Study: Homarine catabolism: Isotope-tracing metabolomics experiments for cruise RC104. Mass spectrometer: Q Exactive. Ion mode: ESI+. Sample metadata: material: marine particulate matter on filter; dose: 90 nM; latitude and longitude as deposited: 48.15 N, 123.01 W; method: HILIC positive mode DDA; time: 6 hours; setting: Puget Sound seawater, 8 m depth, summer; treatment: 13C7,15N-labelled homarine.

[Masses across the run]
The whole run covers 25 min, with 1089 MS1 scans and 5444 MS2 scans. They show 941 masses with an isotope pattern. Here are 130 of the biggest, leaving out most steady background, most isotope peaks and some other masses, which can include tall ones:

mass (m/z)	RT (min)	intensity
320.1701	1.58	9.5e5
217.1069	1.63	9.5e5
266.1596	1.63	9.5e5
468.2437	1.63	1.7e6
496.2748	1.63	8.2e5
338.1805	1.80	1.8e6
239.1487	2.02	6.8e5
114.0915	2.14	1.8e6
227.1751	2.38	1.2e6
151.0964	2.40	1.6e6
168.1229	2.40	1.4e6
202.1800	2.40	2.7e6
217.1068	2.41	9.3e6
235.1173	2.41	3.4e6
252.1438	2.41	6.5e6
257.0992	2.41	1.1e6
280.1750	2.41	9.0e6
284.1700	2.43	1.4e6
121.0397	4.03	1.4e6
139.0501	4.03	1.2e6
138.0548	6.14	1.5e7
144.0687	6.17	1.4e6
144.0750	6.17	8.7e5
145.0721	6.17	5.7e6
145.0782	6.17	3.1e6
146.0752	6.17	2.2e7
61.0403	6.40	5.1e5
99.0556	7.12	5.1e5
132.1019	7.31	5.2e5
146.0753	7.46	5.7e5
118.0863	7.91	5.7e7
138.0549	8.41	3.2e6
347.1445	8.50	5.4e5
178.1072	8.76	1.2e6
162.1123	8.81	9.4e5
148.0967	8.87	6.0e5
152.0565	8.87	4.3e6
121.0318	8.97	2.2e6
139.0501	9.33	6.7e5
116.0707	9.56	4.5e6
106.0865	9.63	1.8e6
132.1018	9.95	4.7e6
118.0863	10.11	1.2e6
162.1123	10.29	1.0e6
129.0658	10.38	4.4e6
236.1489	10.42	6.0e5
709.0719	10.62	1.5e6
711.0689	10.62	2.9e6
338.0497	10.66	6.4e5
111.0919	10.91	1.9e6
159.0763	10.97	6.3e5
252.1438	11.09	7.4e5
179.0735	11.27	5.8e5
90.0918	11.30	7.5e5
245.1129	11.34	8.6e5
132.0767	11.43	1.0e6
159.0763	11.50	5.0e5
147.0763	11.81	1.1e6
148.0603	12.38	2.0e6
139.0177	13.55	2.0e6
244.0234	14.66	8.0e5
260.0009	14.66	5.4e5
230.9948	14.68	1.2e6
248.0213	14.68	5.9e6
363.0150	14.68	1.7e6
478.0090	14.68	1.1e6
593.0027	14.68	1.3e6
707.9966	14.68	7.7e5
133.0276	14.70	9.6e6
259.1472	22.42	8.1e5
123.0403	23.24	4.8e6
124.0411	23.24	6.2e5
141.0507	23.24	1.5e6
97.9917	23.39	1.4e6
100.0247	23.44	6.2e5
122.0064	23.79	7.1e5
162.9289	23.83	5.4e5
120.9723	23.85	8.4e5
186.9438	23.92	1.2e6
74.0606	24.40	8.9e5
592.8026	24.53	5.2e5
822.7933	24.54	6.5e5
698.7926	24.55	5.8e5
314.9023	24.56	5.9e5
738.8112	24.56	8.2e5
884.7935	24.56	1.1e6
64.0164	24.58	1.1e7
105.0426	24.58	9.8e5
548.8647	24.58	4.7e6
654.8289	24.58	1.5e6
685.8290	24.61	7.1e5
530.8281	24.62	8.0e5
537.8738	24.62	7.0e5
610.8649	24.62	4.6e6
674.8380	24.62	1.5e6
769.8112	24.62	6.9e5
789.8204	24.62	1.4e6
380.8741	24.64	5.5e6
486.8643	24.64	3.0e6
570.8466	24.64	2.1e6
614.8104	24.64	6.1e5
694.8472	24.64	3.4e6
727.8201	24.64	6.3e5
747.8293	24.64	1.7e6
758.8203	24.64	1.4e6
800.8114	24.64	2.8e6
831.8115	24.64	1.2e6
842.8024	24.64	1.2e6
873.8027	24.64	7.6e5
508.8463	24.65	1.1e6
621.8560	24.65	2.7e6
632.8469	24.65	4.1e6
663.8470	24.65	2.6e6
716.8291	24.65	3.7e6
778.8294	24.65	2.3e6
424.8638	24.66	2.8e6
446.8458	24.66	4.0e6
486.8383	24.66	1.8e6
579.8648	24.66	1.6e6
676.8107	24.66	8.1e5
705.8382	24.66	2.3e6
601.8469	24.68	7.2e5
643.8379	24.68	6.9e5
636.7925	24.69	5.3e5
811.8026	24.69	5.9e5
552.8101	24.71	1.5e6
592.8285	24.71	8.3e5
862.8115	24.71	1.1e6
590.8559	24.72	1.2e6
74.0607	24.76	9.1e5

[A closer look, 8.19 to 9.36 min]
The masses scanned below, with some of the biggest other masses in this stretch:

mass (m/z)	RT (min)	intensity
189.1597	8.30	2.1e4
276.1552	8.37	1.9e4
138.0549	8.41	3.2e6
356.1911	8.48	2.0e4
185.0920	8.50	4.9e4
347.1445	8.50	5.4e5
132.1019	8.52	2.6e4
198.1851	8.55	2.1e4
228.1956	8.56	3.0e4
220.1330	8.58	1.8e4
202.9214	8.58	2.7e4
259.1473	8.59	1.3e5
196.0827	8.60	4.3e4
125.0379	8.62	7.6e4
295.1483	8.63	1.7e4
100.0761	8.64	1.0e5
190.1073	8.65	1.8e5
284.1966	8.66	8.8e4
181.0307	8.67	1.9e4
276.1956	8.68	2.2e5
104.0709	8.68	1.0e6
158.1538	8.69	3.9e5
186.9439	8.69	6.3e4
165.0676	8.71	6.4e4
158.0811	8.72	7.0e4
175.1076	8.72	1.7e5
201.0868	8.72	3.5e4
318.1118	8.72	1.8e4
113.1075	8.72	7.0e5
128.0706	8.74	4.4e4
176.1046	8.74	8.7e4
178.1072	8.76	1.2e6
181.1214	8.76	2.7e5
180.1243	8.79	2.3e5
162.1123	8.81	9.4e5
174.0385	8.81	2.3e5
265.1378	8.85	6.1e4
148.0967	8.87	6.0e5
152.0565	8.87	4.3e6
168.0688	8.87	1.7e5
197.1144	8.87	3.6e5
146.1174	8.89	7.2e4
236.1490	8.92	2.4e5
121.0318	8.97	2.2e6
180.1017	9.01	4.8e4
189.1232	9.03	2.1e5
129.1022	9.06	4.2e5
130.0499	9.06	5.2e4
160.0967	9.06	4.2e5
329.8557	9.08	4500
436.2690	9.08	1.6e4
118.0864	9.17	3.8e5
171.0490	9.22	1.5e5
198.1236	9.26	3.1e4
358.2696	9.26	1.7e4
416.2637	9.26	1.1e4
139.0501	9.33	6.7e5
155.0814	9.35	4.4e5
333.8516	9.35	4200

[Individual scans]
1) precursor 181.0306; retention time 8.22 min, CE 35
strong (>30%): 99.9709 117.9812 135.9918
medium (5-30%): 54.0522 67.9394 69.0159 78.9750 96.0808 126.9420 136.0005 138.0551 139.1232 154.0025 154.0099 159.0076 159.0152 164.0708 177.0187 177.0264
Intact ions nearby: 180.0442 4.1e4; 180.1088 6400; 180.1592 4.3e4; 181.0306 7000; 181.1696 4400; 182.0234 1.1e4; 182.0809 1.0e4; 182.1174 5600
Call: No confident match or formula. The spectrum may be mixed.

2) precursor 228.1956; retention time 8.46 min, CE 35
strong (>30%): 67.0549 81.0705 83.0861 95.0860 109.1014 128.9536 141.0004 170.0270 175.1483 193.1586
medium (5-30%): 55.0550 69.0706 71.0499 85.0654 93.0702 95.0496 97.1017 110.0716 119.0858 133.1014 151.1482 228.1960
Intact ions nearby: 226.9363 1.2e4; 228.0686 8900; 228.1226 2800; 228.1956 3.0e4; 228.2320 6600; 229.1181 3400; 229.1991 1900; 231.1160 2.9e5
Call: Composition C13H26NO2+; not identified further. Estimated probability 1.00.
Peak assignments: 55.0550: C4H7+; 67.0549: C5H7+; 69.0706: C5H9+; 71.0499: C4H7O+; 81.0705: C6H9+; 83.0861: C6H11+; 85.0654: C5H9O+; 93.0702: C7H9+; 95.0496: C6H7O+; 95.0860: C7H11+; 97.1017: C7H13+; 109.1014: C8H13+; 119.0858: C9H11+; 133.1014: C10H13+; 151.1482: C11H19+ (C2H7NO2 lost); 175.1483: C13H19+ (2 H2O + NH3 lost); 193.1586: C13H21O+ (H2O + NH3 lost); 228.1960: precursor

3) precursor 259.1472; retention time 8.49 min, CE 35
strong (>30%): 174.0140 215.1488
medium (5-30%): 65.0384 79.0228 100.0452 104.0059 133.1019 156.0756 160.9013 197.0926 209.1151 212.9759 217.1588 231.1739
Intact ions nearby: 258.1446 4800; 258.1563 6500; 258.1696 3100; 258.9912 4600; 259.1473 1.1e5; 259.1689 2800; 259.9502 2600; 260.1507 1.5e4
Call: Small ions: 133.1019 C10H13+, 65.0384 C5H5+.

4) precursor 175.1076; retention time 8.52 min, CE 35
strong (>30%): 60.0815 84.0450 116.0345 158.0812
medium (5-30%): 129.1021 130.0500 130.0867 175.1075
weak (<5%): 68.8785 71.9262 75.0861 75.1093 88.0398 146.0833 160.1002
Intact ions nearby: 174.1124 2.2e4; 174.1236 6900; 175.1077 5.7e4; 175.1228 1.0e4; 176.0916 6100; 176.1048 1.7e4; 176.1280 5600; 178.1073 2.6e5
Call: C7H15N2O3+; most likely C7H14N2O3 as [M+H]+. No structure assigned. Estimated probability 0.94. Class: Carboxylic acids and derivatives.
Chance of each structure for C7H14N2O3 [M+H]+: 4-amino-4-oxo-2-(propylamino)butanoic acid, CCCNC(CC(N)=O)C(=O)O: 7%; Theanine, CCNC(=O)CCC(N)C(=O)O: 7%; something else: 86%
Peak assignments: 60.0815: C3H10N+; 84.0450: C4H6NO+ (C3H9NO2 lost); 116.0345: C4H6NO3+ (C3H9N lost); 129.1021: C6H13N2O+ (CH2O2 lost); 130.0500: C5H8NO3+ (C2H7N lost); 130.0867: C6H12NO2+ (CH3NO lost); 158.0812: C7H12NO3+ (NH3 lost); 175.1075: precursor

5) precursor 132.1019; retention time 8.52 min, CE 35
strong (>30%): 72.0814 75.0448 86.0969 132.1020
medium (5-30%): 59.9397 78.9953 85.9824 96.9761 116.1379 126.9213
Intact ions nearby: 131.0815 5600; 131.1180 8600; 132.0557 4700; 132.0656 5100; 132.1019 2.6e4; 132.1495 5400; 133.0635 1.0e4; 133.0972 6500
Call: C6H14NO2+; most likely C6H13NO2 as [M+H]+. No structure assigned. Estimated probability 0.96. Class: Carboxylic acids and derivatives.
Chance of each structure for C6H13NO2 [M+H]+: Leucine, CC(C)CC(N)C(=O)O: 7%; Isoleucine, CCC(C)C(N)C(=O)O: 3%; Norleucine, CCCCC(N)C(=O)O: 3%; something else: 87%
Peak assignments: 72.0814: C4H10N+ (C2H4O2 lost); 75.0448: C3H7O2+ (C3H7N lost); 86.0969: C5H12N+ (CH2O2 lost); 132.1020: precursor

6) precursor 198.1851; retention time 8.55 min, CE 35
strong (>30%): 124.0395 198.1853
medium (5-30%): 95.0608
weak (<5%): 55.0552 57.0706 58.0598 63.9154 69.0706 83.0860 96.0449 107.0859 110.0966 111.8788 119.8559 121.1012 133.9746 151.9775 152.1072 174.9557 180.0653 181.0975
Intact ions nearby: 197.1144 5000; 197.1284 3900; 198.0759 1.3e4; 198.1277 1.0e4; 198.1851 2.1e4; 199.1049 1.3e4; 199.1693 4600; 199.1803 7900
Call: Best ion formula, uncertain: C12H24NO+. The spectrum may be mixed.

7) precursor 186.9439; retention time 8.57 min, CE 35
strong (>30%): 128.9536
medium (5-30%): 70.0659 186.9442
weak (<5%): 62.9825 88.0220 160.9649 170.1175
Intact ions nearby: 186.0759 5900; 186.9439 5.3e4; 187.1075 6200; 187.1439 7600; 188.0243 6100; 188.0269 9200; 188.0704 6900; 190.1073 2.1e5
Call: Likely inorganic or metal-containing ion. Estimated probability 0.80.

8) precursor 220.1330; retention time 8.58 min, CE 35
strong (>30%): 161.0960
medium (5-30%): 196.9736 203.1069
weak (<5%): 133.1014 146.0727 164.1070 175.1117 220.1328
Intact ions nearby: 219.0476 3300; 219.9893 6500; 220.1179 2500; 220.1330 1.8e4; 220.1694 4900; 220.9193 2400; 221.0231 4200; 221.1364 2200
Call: Composition C13H18NO2+; not identified further. Estimated probability 0.98.
Peak assignments: 161.0960: C11H13O+ (C2H5NO lost); 164.1070: C10H14NO+ (C3H4O lost); 203.1069: C13H15O2+ (NH3 lost); 220.1328: precursor

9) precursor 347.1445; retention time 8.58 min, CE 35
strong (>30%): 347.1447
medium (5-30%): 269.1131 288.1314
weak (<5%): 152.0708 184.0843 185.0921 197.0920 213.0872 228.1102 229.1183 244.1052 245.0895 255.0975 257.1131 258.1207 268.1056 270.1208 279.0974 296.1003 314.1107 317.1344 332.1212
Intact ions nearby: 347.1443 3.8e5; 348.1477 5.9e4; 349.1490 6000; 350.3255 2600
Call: C14H23N2O8+; most likely C14H22N2O8 as [M+H]+. No structure assigned. Estimated probability 0.99. Class: Carboxylic acids and derivatives.
Chance of each structure for C14H22N2O8 [M+H]+: Porphyra-334, COC1=C(NC(C(=O)O)C(C)O)CC(O)(CO)CC1=NCC(=O)O: 12%; something else: 88%
Peak assignments: 152.0708: C8H10NO2+; 184.0843: C8H12N2O3+•; 185.0921: C8H13N2O3+; 197.0920: C9H13N2O3+; 213.0872: C9H13N2O4+; 228.1102: C10H16N2O4+•; 229.1183: C10H17N2O4+; 244.1052: C10H16N2O5+•; 245.0895: C10H15NO6+•; 255.0975: C11H15N2O5+ (C3H8O3 lost); 257.1131: C11H17N2O5+ (C3H6O3 lost); 258.1207: C11H18N2O5+•; 268.1056: C12H16N2O5+•; 269.1131: C12H17N2O5+ (C2H6O3 lost); 270.1208: C12H18N2O5+•; 279.0974: C13H15N2O5+; 288.1314: C12H20N2O6+•; 296.1003: C13H16N2O6+•; 314.1107: C13H18N2O7+•; 317.1344: C13H21N2O7+ (CH2O lost); 347.1447: precursor

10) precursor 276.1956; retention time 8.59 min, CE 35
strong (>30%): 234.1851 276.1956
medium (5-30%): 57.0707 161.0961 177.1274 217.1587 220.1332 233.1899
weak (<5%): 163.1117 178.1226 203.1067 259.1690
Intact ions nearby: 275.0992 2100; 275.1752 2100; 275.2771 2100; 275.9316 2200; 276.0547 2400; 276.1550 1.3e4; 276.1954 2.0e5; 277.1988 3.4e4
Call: Composition C17H26NO2+; not identified further. Estimated probability 0.93.
Chance of each structure for C17H25NO2 [M+H]+: CC(C)(C)c1cc(C2CC(=O)N2)cc(C(C)(C)C)c1O (in silico): 10%; 3-(3,5-ditert-butyl-2-hydroxyphenyl)prop-2-enamide, CC(C)(C)c1cc(C=CC(N)=O)c(O)c(C(C)(C)C)c1: 3%; something else: 87%
Peak assignments: 57.0707: C4H9+; 161.0961: C11H13O+; 177.1274: C12H17O+ (C5H9NO lost); 203.1067: C13H15O2+ (C4H11N lost); 217.1587: C15H21O+ (C2H5NO lost); 220.1332: C13H18NO2+ (C4H8 lost); 233.1899: C16H25O+ (HNCO lost); 234.1851: C15H24NO+ (C2H2O lost); 259.1690: C17H23O2+ (NH3 lost); 276.1956: precursor

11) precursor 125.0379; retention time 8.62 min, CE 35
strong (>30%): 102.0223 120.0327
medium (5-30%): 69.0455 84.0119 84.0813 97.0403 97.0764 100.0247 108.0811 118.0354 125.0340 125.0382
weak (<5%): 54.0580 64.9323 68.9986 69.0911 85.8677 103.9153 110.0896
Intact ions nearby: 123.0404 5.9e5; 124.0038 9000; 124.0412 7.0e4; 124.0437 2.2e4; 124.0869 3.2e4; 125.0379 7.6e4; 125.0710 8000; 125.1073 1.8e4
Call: Not annotated.

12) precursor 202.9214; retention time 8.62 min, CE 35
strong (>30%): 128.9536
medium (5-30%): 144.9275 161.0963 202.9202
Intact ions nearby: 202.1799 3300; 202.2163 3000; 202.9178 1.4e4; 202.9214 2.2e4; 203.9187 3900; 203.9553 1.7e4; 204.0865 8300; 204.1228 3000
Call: Likely inorganic or metal-containing ion. Estimated probability 0.80.

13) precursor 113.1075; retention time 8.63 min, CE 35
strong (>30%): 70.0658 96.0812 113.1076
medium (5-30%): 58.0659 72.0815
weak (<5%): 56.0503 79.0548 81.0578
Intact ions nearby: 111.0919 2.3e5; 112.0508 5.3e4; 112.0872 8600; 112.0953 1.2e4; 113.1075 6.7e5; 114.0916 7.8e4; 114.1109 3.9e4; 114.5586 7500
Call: C6H13N2+; most likely C6H12N2 as [M+H]+. No structure assigned. Estimated probability 0.96.
Peak assignments: 56.0503: C3H6N+ (C3H7N lost); 58.0659: C3H8N+ (C3H5N lost); 70.0658: C4H8N+ (C2H5N lost); 72.0815: C4H10N+ (C2H3N lost); 96.0812: C6H10N+ (NH3 lost); 113.1076: precursor

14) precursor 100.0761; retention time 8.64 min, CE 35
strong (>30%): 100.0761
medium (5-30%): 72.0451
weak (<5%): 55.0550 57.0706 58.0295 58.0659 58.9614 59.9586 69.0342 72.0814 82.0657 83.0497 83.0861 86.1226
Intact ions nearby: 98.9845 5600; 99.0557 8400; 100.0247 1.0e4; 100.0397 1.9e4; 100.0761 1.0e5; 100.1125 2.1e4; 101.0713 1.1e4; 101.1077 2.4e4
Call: C5H10NO+; most likely C5H9NO as [M+H]+. No structure assigned. Estimated probability 0.87.
Chance of each structure for C5H9NO [M+H]+: Butyl isocyanate, CCCCN=C=O: 16%; 4-ethylazetidin-2-one, CCC1CC(=O)N1: 7%; something else: 77%
Peak assignments: 55.0550: C4H7+ (CH3NO lost); 57.0706: C4H9+ (HNCO lost); 58.0295: C2H4NO+ (C3H6 lost); 58.0659: C3H8N+ (C2H2O lost); 69.0342: C4H5O+ (CH5N lost); 72.0451: C3H6NO+ (C2H4 lost); 72.0814: C4H10N+ (CO lost); 82.0657: C5H8N+ (H2O lost); 83.0497: C5H7O+ (NH3 lost); 100.0761: precursor

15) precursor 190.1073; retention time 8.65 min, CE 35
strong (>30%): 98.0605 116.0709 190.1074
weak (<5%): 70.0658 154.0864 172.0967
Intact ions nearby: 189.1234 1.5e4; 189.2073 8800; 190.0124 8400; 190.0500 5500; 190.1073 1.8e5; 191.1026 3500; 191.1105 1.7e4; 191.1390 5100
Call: Composition C8H16NO4+; not identified further. Estimated probability 1.00. Class: Carboxylic acids and derivatives.
Peak assignments: 70.0658: C4H8N+; 98.0605: C5H8NO+ (C3H8O3 lost); 116.0709: C5H10NO2+ (C3H6O2 lost); 190.1074: precursor

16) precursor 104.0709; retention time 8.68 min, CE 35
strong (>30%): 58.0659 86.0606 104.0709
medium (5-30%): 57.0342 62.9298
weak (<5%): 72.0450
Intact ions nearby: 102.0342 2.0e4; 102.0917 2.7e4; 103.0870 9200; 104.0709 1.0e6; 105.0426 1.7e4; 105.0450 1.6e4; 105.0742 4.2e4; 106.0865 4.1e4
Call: C4H10NO2+; most likely C4H9NO2 as [M+H]+. No structure assigned. Estimated probability 0.98. Class: Carboxylic acids and derivatives.
Chance of each structure for C4H9NO2 [M+H]+: 3-aminoisobutanoic acid, CC(CN)C(=O)O: 46%; something else: 54%
Peak assignments: 57.0342: C3H5O+ (CH5NO lost); 58.0659: C3H8N+ (CH2O2 lost); 72.0450: C3H6NO+ (CH4O lost); 86.0606: C4H8NO+ (H2O lost); 104.0709: precursor

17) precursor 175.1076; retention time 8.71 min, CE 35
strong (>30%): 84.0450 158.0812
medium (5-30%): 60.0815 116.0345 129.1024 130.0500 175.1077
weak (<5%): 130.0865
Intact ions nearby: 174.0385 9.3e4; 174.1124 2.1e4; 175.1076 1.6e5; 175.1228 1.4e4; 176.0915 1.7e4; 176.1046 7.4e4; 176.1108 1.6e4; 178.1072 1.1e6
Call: C7H15N2O3+; most likely C7H14N2O3 as [M+H]+. No structure assigned. Estimated probability 0.94. Class: Carboxylic acids and derivatives.
Chance of each structure for C7H14N2O3 [M+H]+: 4-amino-4-oxo-2-(propylamino)butanoic acid, CCCNC(CC(N)=O)C(=O)O: 7%; Theanine, CCNC(=O)CCC(N)C(=O)O: 7%; something else: 86%
Peak assignments: 60.0815: C3H10N+; 84.0450: C4H6NO+ (C3H9NO2 lost); 116.0345: C4H6NO3+ (C3H9N lost); 129.1024: C6H13N2O+ (CH2O2 lost); 130.0500: C5H8NO3+ (C2H7N lost); 158.0812: C7H12NO3+ (NH3 lost); 175.1077: precursor

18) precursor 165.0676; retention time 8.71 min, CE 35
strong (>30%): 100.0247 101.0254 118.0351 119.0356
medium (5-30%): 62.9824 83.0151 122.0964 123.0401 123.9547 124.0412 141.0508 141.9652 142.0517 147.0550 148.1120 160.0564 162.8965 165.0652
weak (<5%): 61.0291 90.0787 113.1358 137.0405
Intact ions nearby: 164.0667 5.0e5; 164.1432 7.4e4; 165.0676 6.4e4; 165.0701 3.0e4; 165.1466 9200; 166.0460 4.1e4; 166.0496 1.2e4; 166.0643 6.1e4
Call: Unknown.

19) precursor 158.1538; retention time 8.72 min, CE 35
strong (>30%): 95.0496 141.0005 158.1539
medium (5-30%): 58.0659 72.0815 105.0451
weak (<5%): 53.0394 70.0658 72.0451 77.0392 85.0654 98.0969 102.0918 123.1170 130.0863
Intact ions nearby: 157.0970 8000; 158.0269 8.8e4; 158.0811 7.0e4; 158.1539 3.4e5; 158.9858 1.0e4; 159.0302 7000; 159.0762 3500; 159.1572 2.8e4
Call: Best ion formula, uncertain: C9H20NO+. The call may need more than this one scan.

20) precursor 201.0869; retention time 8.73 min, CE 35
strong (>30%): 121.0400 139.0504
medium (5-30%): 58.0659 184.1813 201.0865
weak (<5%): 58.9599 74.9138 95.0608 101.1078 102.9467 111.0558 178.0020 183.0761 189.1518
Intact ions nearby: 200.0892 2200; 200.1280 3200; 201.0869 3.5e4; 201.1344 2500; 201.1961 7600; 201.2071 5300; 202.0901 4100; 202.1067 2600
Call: C8H13N2O4+; most likely C8H12N2O4 as [M+H]+. No structure assigned. Estimated probability 0.94.
Peak assignments: 58.0659: C3H8N+; 101.1078: C5H13N2+ (C3O4 lost); 121.0400: C6H5N2O+; 139.0504: C6H7N2O2+ (C2H6O2 lost); 201.0865: precursor

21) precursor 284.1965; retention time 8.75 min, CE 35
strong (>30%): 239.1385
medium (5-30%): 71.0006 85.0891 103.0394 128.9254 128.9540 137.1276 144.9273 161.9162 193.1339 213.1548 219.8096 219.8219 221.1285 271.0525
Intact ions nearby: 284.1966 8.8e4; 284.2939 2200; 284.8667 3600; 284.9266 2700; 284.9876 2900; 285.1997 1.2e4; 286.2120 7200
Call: Best ion formula, uncertain: C14H26N3O3+. A better scan would help confirm this.

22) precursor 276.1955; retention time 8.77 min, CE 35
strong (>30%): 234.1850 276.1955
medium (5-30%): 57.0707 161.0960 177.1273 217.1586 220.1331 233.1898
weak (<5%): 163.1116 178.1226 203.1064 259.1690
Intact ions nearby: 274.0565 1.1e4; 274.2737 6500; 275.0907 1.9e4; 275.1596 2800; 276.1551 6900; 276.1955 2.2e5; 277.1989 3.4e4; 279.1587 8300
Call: Composition C17H26NO2+; not identified further. Estimated probability 0.93.
Chance of each structure for C17H25NO2 [M+H]+: CC(C)(C)c1cc(C2CC(=O)N2)cc(C(C)(C)C)c1O (in silico): 10%; 3-(3,5-ditert-butyl-2-hydroxyphenyl)prop-2-enamide, CC(C)(C)c1cc(C=CC(N)=O)c(O)c(C(C)(C)C)c1: 3%; something else: 87%
Peak assignments: 57.0707: C4H9+; 161.0960: C11H13O+; 177.1273: C12H17O+ (C5H9NO lost); 203.1064: C13H15O2+ (C4H11N lost); 217.1586: C15H21O+ (C2H5NO lost); 220.1331: C13H18NO2+ (C4H8 lost); 233.1898: C16H25O+ (HNCO lost); 234.1850: C15H24NO+ (C2H2O lost); 259.1690: C17H23O2+ (NH3 lost); 276.1955: precursor

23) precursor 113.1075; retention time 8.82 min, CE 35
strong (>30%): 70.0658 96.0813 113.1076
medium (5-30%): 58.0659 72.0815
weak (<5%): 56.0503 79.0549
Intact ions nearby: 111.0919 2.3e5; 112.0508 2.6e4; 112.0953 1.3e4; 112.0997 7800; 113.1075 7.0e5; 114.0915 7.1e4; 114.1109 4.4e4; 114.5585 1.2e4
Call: C6H13N2+; most likely C6H12N2 as [M+H]+. No structure assigned. Estimated probability 0.96.
Peak assignments: 56.0503: C3H6N+ (C3H7N lost); 58.0659: C3H8N+ (C3H5N lost); 70.0658: C4H8N+ (C2H5N lost); 72.0815: C4H10N+ (C2H3N lost); 96.0813: C6H10N+ (NH3 lost); 113.1076: precursor

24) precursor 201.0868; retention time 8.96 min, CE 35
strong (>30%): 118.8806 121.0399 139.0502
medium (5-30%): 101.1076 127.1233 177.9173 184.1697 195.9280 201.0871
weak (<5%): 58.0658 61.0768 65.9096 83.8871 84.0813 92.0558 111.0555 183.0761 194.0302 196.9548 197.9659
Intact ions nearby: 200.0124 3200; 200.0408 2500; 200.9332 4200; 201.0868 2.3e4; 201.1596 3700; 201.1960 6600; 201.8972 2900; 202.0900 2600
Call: Small ions: 139.0502 C6H7N2O2+, 101.1076 C5H13N2+.

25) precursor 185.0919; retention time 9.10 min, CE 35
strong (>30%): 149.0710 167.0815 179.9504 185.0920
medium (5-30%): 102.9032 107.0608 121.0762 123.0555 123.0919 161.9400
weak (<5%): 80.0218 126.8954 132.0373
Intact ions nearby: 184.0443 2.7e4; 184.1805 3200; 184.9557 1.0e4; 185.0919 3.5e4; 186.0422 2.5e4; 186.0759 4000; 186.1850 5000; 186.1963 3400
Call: C8H13N2O3+; most likely C8H12N2O3 as [M+H]+. No structure assigned. Estimated probability 0.92.
Peak assignments: 107.0608: C6H7N2+ (C2H6O3 lost); 121.0762: C7H9N2+ (CH2O2 + H2O lost); 123.0555: C6H7N2O+ (C2H6O2 lost); 123.0919: C7H11N2+ (CH2O3 lost); 149.0710: C8H9N2O+ (2 H2O lost); 167.0815: C8H11N2O2+ (H2O lost); 185.0920: precursor

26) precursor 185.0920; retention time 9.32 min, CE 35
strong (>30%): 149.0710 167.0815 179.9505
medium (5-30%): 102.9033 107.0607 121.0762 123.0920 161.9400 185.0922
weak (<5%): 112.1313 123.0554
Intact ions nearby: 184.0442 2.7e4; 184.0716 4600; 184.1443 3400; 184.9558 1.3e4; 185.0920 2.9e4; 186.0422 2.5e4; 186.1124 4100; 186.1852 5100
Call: C8H13N2O3+; most likely C8H12N2O3 as [M+H]+. No structure assigned. Much of the strong signal is not assigned to this ion.

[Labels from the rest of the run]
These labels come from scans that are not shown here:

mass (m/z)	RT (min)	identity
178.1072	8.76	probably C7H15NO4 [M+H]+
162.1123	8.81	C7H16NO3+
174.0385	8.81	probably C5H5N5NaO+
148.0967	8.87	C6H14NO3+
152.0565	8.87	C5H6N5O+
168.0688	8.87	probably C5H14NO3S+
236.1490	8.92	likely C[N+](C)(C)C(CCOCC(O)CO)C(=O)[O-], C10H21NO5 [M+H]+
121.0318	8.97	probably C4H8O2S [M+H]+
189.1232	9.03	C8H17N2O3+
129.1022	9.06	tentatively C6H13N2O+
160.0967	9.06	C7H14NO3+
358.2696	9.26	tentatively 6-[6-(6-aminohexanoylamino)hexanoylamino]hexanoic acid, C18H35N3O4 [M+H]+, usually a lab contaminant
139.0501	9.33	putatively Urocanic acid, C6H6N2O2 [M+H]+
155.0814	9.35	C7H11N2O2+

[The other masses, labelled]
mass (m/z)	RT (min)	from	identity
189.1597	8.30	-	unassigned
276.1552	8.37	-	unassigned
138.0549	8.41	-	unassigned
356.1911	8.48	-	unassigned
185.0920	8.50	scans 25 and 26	probably C8H12N2O3 [M+H]+
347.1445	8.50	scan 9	probably C14H22N2O8 [M+H]+
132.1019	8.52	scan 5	probably C6H13NO2 [M+H]+
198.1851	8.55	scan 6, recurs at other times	tentatively C12H24NO+ (the spectrum may be mixed) (perhaps background, or a peak's tail)
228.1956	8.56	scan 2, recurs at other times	C13H26NO2+ (perhaps background, or a peak's tail)
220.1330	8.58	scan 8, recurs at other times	C13H18NO2+ (perhaps background, or a peak's tail)
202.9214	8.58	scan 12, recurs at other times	probably an inorganic or metal-containing ion (perhaps background, or a peak's tail)
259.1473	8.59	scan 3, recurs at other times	unassigned (perhaps background, or a peak's tail)
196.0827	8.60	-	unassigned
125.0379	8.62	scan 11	unassigned
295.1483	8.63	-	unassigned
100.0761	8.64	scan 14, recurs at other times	probably C5H9NO [M+H]+ (perhaps background, or a peak's tail)
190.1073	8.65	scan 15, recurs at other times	C8H16NO4+ (perhaps background, or a peak's tail)
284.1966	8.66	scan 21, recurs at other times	tentatively C14H26N3O3+ (perhaps background, or a peak's tail)
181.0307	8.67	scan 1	unassigned
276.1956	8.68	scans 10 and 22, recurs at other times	C17H26NO2+ (perhaps background, or a peak's tail)
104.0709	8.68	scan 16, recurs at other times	probably C4H9NO2 [M+H]+ (perhaps background, or a peak's tail)
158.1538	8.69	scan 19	tentatively C9H20NO+
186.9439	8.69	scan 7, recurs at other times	probably an inorganic or metal-containing ion (perhaps background, or a peak's tail)
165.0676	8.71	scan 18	unassigned
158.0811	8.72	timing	probably [M+H-NH3]+ of the molecule that gives 175.1076 (C7H14N2O3)
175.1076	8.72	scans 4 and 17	probably C7H14N2O3 [M+H]+
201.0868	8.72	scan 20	probably C8H12N2O4 [M+H]+
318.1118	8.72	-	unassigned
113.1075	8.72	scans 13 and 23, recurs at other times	probably C6H12N2 [M+H]+ (perhaps background, or a peak's tail)
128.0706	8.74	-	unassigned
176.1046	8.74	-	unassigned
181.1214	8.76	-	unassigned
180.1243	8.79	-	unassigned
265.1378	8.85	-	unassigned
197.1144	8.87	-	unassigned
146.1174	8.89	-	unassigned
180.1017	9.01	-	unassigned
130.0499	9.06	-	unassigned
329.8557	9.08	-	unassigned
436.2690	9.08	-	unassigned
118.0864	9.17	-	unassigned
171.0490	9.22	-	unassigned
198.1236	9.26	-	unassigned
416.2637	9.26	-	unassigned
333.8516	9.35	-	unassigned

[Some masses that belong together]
- At 8.72 min, 2 masses probably come from one molecule, C7H14N2O3: 175.1076 [M+H]+ and 158.0811 [M+H-NH3]+.